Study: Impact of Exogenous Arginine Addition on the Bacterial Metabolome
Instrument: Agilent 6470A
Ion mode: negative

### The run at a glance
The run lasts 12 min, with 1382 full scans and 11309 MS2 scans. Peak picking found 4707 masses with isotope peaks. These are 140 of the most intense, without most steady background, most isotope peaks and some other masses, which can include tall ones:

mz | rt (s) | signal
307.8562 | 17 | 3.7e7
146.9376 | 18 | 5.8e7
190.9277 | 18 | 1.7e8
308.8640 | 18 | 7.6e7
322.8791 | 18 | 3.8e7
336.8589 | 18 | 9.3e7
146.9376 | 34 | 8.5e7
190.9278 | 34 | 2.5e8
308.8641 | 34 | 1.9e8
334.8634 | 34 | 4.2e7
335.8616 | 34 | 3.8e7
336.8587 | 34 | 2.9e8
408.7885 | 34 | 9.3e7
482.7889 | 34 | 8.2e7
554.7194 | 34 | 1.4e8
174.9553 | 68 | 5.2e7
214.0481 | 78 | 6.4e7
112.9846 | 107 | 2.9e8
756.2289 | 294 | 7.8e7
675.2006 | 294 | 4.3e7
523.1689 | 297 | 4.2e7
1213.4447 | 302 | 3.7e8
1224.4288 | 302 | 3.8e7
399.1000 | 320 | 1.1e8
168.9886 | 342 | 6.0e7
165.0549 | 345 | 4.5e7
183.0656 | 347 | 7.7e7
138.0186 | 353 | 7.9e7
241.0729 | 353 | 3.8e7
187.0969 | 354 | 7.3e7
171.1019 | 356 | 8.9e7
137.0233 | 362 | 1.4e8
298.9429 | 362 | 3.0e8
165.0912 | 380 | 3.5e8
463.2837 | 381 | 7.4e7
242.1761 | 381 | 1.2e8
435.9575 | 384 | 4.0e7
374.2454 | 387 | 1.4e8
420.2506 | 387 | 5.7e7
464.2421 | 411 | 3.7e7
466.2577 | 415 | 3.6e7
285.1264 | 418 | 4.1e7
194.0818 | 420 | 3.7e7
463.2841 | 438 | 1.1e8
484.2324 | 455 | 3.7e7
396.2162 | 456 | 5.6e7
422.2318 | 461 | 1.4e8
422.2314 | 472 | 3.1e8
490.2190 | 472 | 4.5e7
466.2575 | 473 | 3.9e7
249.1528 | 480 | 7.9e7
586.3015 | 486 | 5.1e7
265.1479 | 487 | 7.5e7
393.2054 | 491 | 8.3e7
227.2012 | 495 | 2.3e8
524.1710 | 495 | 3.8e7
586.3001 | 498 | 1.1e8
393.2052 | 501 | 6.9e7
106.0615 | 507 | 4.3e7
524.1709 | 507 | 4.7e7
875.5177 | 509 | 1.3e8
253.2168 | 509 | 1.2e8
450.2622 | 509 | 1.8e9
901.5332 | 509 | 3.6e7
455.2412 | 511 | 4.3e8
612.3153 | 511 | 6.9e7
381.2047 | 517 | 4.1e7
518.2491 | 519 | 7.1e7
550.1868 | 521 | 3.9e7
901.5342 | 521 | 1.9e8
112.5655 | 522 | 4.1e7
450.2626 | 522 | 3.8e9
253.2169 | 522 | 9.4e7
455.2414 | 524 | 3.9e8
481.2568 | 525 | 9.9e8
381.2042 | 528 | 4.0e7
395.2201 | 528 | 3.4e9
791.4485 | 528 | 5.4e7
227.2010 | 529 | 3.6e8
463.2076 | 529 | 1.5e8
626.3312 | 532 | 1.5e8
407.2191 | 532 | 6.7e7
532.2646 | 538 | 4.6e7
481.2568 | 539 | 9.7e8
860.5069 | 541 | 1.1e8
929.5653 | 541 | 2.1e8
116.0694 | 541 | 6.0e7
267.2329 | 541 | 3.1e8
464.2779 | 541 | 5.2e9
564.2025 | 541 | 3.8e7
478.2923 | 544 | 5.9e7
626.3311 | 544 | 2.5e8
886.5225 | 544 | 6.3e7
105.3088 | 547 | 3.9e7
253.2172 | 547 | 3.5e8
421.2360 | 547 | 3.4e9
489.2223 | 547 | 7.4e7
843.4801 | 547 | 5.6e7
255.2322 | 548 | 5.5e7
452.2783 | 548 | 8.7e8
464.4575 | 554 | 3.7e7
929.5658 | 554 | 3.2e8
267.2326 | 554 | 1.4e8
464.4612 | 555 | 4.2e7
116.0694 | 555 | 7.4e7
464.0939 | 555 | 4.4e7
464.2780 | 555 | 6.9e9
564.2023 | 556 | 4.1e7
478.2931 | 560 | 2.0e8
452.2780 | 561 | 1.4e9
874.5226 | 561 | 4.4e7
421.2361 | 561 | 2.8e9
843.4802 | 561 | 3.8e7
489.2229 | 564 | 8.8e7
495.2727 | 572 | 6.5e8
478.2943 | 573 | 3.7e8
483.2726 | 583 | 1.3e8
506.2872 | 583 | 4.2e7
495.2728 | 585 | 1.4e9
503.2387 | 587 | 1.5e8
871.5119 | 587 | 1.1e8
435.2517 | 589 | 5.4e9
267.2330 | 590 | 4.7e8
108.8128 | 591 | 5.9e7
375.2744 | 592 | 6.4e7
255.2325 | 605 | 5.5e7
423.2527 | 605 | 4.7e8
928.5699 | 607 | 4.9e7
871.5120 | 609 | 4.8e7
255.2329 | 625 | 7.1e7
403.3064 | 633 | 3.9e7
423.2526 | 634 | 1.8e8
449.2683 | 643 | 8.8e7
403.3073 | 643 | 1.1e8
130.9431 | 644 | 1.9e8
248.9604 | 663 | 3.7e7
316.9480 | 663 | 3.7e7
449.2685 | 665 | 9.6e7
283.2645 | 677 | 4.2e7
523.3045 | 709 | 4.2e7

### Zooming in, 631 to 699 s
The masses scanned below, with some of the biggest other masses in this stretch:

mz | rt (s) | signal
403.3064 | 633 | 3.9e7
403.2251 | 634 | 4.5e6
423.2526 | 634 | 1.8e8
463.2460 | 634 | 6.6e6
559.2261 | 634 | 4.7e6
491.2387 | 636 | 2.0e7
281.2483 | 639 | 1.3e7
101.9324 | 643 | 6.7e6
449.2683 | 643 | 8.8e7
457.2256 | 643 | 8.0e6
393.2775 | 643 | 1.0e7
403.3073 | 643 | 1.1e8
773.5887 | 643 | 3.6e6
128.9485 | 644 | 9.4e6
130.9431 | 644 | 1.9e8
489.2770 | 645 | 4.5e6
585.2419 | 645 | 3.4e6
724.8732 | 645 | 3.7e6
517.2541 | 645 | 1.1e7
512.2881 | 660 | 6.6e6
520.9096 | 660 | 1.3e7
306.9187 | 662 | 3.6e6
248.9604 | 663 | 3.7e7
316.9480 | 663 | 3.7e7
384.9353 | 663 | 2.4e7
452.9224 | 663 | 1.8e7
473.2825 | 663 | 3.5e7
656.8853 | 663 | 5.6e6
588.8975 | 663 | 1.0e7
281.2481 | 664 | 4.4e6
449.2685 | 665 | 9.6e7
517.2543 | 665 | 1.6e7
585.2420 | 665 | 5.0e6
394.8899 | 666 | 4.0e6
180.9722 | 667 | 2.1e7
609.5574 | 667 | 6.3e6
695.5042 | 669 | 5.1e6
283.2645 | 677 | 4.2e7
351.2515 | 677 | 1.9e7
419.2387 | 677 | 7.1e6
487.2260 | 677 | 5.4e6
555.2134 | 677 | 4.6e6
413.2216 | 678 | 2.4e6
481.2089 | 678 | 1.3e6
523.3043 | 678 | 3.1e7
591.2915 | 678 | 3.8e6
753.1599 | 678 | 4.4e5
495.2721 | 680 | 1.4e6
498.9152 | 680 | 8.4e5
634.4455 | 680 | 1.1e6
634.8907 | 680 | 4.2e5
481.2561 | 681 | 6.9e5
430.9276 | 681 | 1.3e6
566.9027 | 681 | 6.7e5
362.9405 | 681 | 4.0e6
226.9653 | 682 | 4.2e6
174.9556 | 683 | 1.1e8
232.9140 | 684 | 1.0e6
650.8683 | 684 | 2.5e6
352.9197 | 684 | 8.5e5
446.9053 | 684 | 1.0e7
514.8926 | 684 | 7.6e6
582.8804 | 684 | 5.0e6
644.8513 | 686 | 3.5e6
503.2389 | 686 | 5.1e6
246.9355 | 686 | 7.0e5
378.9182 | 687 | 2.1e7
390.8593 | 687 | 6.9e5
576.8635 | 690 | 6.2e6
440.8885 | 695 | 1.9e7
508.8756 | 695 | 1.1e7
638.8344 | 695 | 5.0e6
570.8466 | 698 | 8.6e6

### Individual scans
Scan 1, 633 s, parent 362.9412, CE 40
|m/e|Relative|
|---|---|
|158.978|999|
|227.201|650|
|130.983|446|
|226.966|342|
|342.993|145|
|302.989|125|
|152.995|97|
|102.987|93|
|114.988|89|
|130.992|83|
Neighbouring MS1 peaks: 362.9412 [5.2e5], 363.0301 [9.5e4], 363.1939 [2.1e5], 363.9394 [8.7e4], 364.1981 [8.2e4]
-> Reads as inorganic or metal-containing ion. Confidence 0.80.

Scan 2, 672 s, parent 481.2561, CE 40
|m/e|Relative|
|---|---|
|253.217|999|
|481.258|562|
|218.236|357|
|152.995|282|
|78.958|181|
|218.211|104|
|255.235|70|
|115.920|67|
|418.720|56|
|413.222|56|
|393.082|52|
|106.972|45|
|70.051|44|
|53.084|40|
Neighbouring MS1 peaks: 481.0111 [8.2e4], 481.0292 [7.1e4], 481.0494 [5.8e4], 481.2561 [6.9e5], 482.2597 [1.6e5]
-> Composition C22H42O9P-; not identified further. Confidence 0.93. Likely class: Glycerophospholipids. This ion alone may not settle the call.
Peaks: 481.258 C22H42O9P- (precursor); 253.217 C16H29O2-; 152.995 C3H6O5P-; 78.958 O3P-

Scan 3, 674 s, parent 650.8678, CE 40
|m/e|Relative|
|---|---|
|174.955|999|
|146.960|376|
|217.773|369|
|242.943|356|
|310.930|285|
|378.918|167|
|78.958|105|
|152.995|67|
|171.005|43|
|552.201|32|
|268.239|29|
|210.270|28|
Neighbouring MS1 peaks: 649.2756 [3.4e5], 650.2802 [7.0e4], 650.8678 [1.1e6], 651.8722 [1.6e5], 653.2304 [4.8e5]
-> Reads as inorganic or metal-containing ion. Confidence 0.80.

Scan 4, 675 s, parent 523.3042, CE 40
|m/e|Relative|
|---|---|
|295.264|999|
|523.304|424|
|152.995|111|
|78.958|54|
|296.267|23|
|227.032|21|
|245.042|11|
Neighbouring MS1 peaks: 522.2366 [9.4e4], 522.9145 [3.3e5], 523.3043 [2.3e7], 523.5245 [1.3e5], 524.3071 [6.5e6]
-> Lipid: LPG 19:1 (C25H49O9P, [M-H]-). The chain is known only by its carbons and double bonds.
Peaks: 523.304 C25H48O9P- (precursor); 295.264 C19H35O2-; 152.995 C3H6O5P-; 78.958 O3P-

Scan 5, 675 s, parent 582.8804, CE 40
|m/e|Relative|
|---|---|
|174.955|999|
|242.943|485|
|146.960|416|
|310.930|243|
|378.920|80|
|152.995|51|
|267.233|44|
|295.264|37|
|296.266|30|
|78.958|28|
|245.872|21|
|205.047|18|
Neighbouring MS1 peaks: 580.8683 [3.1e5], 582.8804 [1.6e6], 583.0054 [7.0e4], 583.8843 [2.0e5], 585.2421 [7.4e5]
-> Reads as inorganic or metal-containing ion. Confidence 0.80.

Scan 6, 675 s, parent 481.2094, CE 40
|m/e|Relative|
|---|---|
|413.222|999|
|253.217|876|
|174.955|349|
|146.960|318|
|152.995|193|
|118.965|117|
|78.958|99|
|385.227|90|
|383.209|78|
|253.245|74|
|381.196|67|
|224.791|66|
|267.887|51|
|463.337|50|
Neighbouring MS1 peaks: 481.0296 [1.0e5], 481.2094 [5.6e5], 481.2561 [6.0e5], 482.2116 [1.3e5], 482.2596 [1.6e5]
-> Ranked ion formulas (unconfirmed): C23H34N2O7P-, score 0.10. The spectrum may be mixed.

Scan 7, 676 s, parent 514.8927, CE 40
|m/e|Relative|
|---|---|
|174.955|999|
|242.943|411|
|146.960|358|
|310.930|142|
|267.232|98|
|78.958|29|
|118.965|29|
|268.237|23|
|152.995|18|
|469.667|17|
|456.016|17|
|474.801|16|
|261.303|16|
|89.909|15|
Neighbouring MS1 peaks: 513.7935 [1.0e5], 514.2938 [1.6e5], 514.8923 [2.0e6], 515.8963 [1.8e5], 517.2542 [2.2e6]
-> Reads as inorganic or metal-containing ion. Confidence 0.80.

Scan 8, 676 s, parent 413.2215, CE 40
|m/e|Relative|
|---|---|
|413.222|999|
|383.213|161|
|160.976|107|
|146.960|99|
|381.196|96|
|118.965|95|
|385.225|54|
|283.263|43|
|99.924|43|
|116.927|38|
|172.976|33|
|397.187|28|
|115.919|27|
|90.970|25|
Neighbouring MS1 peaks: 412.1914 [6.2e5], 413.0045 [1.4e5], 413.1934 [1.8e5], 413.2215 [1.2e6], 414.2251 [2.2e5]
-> Losses from the precursor: CO to 385.225, CH4O to 381.196.

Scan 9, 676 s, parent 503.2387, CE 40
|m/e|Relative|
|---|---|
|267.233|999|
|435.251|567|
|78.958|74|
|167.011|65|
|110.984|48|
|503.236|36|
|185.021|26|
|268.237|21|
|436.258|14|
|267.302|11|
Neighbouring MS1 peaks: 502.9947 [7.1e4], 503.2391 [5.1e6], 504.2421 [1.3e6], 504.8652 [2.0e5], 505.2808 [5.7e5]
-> Probably LPA 18:1, C21H41O7P, as [M-H+HCOONa]-. This ion alone may not settle the call. Confidence 0.83.
Peaks: 503.236 C22H41NaO9P- (precursor); 435.251 C21H40O7P- loss of CHNaO2; 267.233 C17H31O2-; 78.958 O3P-

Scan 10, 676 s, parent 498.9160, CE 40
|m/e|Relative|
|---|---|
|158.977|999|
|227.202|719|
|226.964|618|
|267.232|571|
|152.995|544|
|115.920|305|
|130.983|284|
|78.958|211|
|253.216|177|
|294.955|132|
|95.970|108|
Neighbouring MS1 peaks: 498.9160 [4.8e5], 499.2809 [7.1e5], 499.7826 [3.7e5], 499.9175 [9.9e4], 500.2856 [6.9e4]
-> Reads as inorganic or metal-containing ion. Confidence 0.80. The spectrum may be mixed.

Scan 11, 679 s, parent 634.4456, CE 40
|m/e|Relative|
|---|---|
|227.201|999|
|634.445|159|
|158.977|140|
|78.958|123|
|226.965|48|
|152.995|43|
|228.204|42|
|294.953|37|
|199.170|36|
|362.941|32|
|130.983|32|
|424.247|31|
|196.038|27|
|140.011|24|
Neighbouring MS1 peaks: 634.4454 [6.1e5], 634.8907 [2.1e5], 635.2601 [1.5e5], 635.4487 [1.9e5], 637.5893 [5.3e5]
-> Lipid: PE 14:0_14:0 (C33H66NO8P, [M-H]-).
Peaks: 634.445 C33H65NO8P- (precursor); 227.201 C14H27O2-; 152.995 C3H6O5P-; 78.958 O3P-

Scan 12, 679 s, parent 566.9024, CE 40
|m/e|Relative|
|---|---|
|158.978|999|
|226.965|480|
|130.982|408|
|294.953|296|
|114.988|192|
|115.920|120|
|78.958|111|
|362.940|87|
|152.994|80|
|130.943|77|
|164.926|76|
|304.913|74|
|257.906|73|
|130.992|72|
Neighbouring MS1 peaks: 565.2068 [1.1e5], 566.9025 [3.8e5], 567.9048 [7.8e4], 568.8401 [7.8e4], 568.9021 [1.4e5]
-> Reads as inorganic or metal-containing ion. Confidence 0.80.

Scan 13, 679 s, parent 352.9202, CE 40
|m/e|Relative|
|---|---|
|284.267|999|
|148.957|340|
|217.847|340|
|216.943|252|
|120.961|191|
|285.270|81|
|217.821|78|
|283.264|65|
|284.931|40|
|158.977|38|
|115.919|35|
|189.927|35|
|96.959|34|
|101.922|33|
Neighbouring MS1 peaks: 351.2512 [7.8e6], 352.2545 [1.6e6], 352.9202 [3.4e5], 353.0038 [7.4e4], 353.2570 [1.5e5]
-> Reads as inorganic or metal-containing ion. A better scan would help confirm this. Confidence 0.78. The spectrum may be mixed.

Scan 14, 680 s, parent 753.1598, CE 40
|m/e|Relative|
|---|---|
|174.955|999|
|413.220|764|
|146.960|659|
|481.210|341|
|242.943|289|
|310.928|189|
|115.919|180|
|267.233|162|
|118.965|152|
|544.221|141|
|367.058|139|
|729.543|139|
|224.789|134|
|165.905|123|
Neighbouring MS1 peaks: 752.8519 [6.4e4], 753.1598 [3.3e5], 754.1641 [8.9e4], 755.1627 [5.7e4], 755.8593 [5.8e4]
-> Ranked ion formulas (unconfirmed): C24H38N2O23P-, score 0.13.

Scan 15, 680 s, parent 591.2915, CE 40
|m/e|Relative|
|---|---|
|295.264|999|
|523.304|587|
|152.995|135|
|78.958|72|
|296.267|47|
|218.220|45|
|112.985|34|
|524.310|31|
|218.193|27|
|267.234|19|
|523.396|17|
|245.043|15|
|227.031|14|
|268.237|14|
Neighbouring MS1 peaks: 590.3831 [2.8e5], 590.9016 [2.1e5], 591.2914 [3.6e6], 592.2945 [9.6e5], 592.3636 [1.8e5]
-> Appears at about the same time as scan 4, and together they fit one molecule, C25H49O9P, as [M-H]- there and [M-H+HCOONa]- here. Tentatively the lipid LPG 19:1 (C25H49O9P, [M-H+HCOONa]-). This ion alone may not settle the call. Confidence 0.73.
Peaks: 295.264 C19H35O2-; 78.958 O3P-

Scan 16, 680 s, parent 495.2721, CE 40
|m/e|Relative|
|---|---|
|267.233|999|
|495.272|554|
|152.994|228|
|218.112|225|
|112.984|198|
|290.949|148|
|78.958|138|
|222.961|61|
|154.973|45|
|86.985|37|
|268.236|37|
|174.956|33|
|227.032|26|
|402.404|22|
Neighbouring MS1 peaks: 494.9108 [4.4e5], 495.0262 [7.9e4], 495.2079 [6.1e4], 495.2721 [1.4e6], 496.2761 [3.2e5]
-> Lipid: LPG 17:1 (C23H45O9P, [M-H]-). Double-bond position and branching are not determined.
Peaks: 495.272 C23H44O9P- (precursor); 267.233 C17H31O2-; 152.994 C3H6O5P-; 78.958 O3P-

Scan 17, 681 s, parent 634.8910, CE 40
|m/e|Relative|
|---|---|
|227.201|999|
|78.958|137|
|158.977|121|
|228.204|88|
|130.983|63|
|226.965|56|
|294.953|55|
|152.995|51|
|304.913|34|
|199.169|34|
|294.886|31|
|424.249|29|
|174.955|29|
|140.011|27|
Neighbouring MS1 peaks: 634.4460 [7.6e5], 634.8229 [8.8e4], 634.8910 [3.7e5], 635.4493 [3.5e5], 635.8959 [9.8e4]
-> Reads as inorganic or metal-containing ion. A better scan would help confirm this. Confidence 0.78. The spectrum may be mixed.

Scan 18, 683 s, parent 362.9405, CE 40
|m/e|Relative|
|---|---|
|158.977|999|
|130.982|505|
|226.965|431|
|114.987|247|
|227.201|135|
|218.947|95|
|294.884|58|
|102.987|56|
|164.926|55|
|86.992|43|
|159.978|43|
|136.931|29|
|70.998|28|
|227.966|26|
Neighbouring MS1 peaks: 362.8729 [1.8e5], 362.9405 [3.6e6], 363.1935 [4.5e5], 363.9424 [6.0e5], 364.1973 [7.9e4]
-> Reads as inorganic or metal-containing ion. Confidence 0.80.

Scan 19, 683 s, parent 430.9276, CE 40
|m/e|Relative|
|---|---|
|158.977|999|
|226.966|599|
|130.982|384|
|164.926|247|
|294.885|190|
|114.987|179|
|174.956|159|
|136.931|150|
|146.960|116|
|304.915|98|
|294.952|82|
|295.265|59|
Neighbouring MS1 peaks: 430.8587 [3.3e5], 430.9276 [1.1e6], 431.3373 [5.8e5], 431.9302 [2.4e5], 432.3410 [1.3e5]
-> Reads as inorganic or metal-containing ion. Confidence 0.80.

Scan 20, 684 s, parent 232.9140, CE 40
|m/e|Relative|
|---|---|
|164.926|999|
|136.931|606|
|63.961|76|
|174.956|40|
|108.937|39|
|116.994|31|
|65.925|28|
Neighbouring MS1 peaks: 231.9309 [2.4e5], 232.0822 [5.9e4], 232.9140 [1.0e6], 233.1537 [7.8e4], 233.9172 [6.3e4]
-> Reads as inorganic or metal-containing ion. Confidence 0.80.

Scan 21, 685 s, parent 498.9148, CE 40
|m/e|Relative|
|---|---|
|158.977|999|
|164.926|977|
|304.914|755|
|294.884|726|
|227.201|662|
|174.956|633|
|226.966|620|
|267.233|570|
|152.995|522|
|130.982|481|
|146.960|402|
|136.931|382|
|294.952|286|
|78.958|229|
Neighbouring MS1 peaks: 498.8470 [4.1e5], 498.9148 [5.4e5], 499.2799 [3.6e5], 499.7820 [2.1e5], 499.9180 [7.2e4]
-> Reads as inorganic or metal-containing ion. Confidence 0.80. The spectrum may be mixed.

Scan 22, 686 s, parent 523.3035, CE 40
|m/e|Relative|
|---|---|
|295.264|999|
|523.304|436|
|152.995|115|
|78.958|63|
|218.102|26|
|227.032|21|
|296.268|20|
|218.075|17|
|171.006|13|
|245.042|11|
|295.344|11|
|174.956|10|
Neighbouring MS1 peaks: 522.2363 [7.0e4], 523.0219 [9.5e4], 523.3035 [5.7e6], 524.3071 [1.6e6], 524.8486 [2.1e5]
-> [M-H]- of LPG 19:1, C25H49O9P (rule-based lipid annotation).
Peaks: 523.304 C25H48O9P- (precursor); 295.264 C19H35O2-; 152.995 C3H6O5P-; 78.958 O3P-

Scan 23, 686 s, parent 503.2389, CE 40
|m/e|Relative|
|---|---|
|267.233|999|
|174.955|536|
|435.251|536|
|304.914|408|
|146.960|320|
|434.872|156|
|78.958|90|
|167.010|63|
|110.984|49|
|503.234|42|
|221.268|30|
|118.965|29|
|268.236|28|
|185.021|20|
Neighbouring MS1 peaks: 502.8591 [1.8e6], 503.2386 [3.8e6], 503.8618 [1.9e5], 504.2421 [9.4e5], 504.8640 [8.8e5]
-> Probably LPA 18:1, C21H41O7P, as [M-H+HCOONa]-. This ion alone may not settle the call. Confidence 0.82.
Peaks: 503.234 C22H41NaO9P- (precursor); 435.251 C21H40O7P- loss of CHNaO2; 267.233 C17H31O2-; 78.958 O3P-

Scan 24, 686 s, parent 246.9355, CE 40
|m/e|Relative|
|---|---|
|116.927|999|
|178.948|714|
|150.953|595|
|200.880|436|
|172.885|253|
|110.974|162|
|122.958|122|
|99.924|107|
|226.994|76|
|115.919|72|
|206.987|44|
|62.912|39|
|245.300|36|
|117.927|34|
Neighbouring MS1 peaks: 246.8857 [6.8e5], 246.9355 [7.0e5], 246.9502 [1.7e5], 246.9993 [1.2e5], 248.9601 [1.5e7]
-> Reads as inorganic or metal-containing ion. Confidence 0.80. The spectrum may be mixed.

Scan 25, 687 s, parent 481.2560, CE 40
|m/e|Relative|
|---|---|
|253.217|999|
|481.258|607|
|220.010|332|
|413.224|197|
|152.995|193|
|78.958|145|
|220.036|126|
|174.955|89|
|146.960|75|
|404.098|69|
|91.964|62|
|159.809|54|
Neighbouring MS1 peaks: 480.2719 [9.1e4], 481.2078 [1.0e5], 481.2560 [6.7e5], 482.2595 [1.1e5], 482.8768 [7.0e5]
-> Composition C22H42O9P-; not identified further. Confidence 1.00. Likely class: Glycerophospholipids.
Peaks: 481.258 C22H42O9P- (precursor); 253.217 C16H29O2-; 152.995 C3H6O5P-; 78.958 O3P-

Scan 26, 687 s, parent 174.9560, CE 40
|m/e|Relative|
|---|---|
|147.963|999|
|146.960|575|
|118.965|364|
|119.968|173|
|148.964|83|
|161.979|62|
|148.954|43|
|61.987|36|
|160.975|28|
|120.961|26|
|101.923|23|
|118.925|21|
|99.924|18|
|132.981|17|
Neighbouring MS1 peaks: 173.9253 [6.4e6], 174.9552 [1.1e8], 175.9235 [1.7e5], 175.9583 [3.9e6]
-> Reads as inorganic or metal-containing ion. Confidence 0.80.

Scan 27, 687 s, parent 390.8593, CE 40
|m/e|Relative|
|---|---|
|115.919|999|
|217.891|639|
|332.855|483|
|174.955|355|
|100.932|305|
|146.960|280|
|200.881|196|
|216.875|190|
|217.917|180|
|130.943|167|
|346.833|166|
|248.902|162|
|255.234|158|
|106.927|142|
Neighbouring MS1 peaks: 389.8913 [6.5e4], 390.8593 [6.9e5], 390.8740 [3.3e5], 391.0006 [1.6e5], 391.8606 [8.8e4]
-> Reads as inorganic or metal-containing ion. Confidence 0.80.

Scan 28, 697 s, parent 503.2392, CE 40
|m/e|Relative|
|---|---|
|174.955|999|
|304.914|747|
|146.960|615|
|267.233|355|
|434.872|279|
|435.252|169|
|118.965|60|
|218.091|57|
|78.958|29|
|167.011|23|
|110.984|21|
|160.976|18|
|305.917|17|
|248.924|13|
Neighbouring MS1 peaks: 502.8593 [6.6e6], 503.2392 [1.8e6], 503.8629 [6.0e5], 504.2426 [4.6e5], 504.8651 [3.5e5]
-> Best ion formula, uncertain: C22H41NaO9P-. This ion alone may not settle the call. Confidence 0.68. The spectrum may be mixed.
Peaks: 435.252 C21H40O7P- loss of CHNaO2; 267.233 C17H31O2-

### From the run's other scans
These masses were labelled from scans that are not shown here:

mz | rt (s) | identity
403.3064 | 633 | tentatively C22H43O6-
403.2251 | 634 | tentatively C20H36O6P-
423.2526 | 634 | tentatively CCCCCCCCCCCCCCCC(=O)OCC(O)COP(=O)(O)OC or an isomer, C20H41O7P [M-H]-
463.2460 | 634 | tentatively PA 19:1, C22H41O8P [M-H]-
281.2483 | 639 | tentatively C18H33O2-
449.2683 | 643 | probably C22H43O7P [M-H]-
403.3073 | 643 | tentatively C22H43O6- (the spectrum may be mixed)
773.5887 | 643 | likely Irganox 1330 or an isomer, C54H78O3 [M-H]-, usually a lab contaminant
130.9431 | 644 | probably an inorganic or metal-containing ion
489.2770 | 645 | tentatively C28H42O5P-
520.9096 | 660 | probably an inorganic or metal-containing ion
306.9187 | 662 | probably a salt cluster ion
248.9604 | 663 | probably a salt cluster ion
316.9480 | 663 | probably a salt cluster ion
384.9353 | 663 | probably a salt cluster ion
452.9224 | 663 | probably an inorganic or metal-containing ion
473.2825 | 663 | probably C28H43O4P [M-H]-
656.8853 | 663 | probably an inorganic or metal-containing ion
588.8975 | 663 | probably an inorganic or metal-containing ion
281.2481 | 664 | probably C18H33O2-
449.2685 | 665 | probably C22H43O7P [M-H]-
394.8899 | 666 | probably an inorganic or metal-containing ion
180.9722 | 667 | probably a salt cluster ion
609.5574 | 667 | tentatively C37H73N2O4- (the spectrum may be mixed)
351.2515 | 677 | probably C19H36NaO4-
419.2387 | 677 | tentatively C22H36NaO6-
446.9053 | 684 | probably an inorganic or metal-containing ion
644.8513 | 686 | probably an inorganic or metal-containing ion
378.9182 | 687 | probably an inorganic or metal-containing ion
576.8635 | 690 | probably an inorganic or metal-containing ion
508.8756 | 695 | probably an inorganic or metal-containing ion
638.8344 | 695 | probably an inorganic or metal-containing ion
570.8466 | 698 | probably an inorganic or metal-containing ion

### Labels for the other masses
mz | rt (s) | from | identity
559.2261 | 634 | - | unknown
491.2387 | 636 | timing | probably [M-H+HCOONa]- of the molecule that gives 423.2526 (tentatively CCCCCCCCCCCCCCCC(=O)OCC(O)COP(=O)(O)OC or an isomer)
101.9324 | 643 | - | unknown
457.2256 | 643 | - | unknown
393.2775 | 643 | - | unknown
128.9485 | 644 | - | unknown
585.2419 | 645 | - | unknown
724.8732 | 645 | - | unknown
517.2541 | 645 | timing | probably [M-H+HCOONa]- of the molecule that gives 449.2683 (C22H43O7P)
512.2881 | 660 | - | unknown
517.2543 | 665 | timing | probably [M-H+HCOONa]- of the molecule that gives 449.2685 (C22H43O7P)
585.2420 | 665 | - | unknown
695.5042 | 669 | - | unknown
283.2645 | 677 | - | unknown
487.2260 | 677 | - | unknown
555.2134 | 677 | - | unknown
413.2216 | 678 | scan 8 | unknown
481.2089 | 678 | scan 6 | unknown
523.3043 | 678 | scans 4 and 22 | LPG 19:1, C25H49O9P [M-H]-
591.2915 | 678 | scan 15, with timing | probably [M-H+HCOONa]- of the molecule that gives 523.3043 (LPG 19:1)
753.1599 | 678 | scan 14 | unknown
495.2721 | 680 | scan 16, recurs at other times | LPG 17:1, C23H45O9P [M-H]- (perhaps background, or a peak's tail)
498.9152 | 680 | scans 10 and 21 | probably an inorganic or metal-containing ion
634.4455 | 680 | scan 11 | PE 14:0_14:0, C33H66NO8P [M-H]-
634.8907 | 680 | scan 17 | probably an inorganic or metal-containing ion
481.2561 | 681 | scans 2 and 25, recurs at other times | probably C22H42O9P- (perhaps background, or a peak's tail)
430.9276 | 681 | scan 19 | probably an inorganic or metal-containing ion
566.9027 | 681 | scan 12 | probably an inorganic or metal-containing ion
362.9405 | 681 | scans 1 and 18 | probably an inorganic or metal-containing ion
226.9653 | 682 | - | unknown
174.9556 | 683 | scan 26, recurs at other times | probably an inorganic or metal-containing ion (perhaps background, or a peak's tail)
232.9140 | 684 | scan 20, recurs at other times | probably an inorganic or metal-containing ion (perhaps background, or a peak's tail)
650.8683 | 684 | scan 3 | probably an inorganic or metal-containing ion
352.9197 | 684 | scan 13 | probably an inorganic or metal-containing ion
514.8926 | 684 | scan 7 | probably an inorganic or metal-containing ion
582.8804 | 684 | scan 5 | probably an inorganic or metal-containing ion
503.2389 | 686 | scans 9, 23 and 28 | likely LPA 18:1, C21H41O7P [M-H+HCOONa]-
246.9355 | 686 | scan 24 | probably an inorganic or metal-containing ion
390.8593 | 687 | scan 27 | probably an inorganic or metal-containing ion
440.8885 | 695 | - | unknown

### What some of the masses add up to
- At 634 s, 2 masses probably come from one molecule, tentatively CCCCCCCCCCCCCCCC(=O)OCC(O)COP(=O)(O)OC or an isomer (C20H41O7P): 423.2526 [M-H]- and 491.2387 [M-H+HCOONa]-.
- At 643 s, 2 masses probably come from one molecule, C22H43O7P: 449.2683 [M-H]- and 517.2541 [M-H+HCOONa]-.
- At 665 s, 2 masses probably come from one molecule, C22H43O7P: 449.2685 [M-H]- and 517.2543 [M-H+HCOONa]-.
- At 678 s, 2 masses probably come from one molecule, LPG 19:1 (C25H49O9P): 523.3043 [M-H]- and 591.2915 [M-H+HCOONa]-.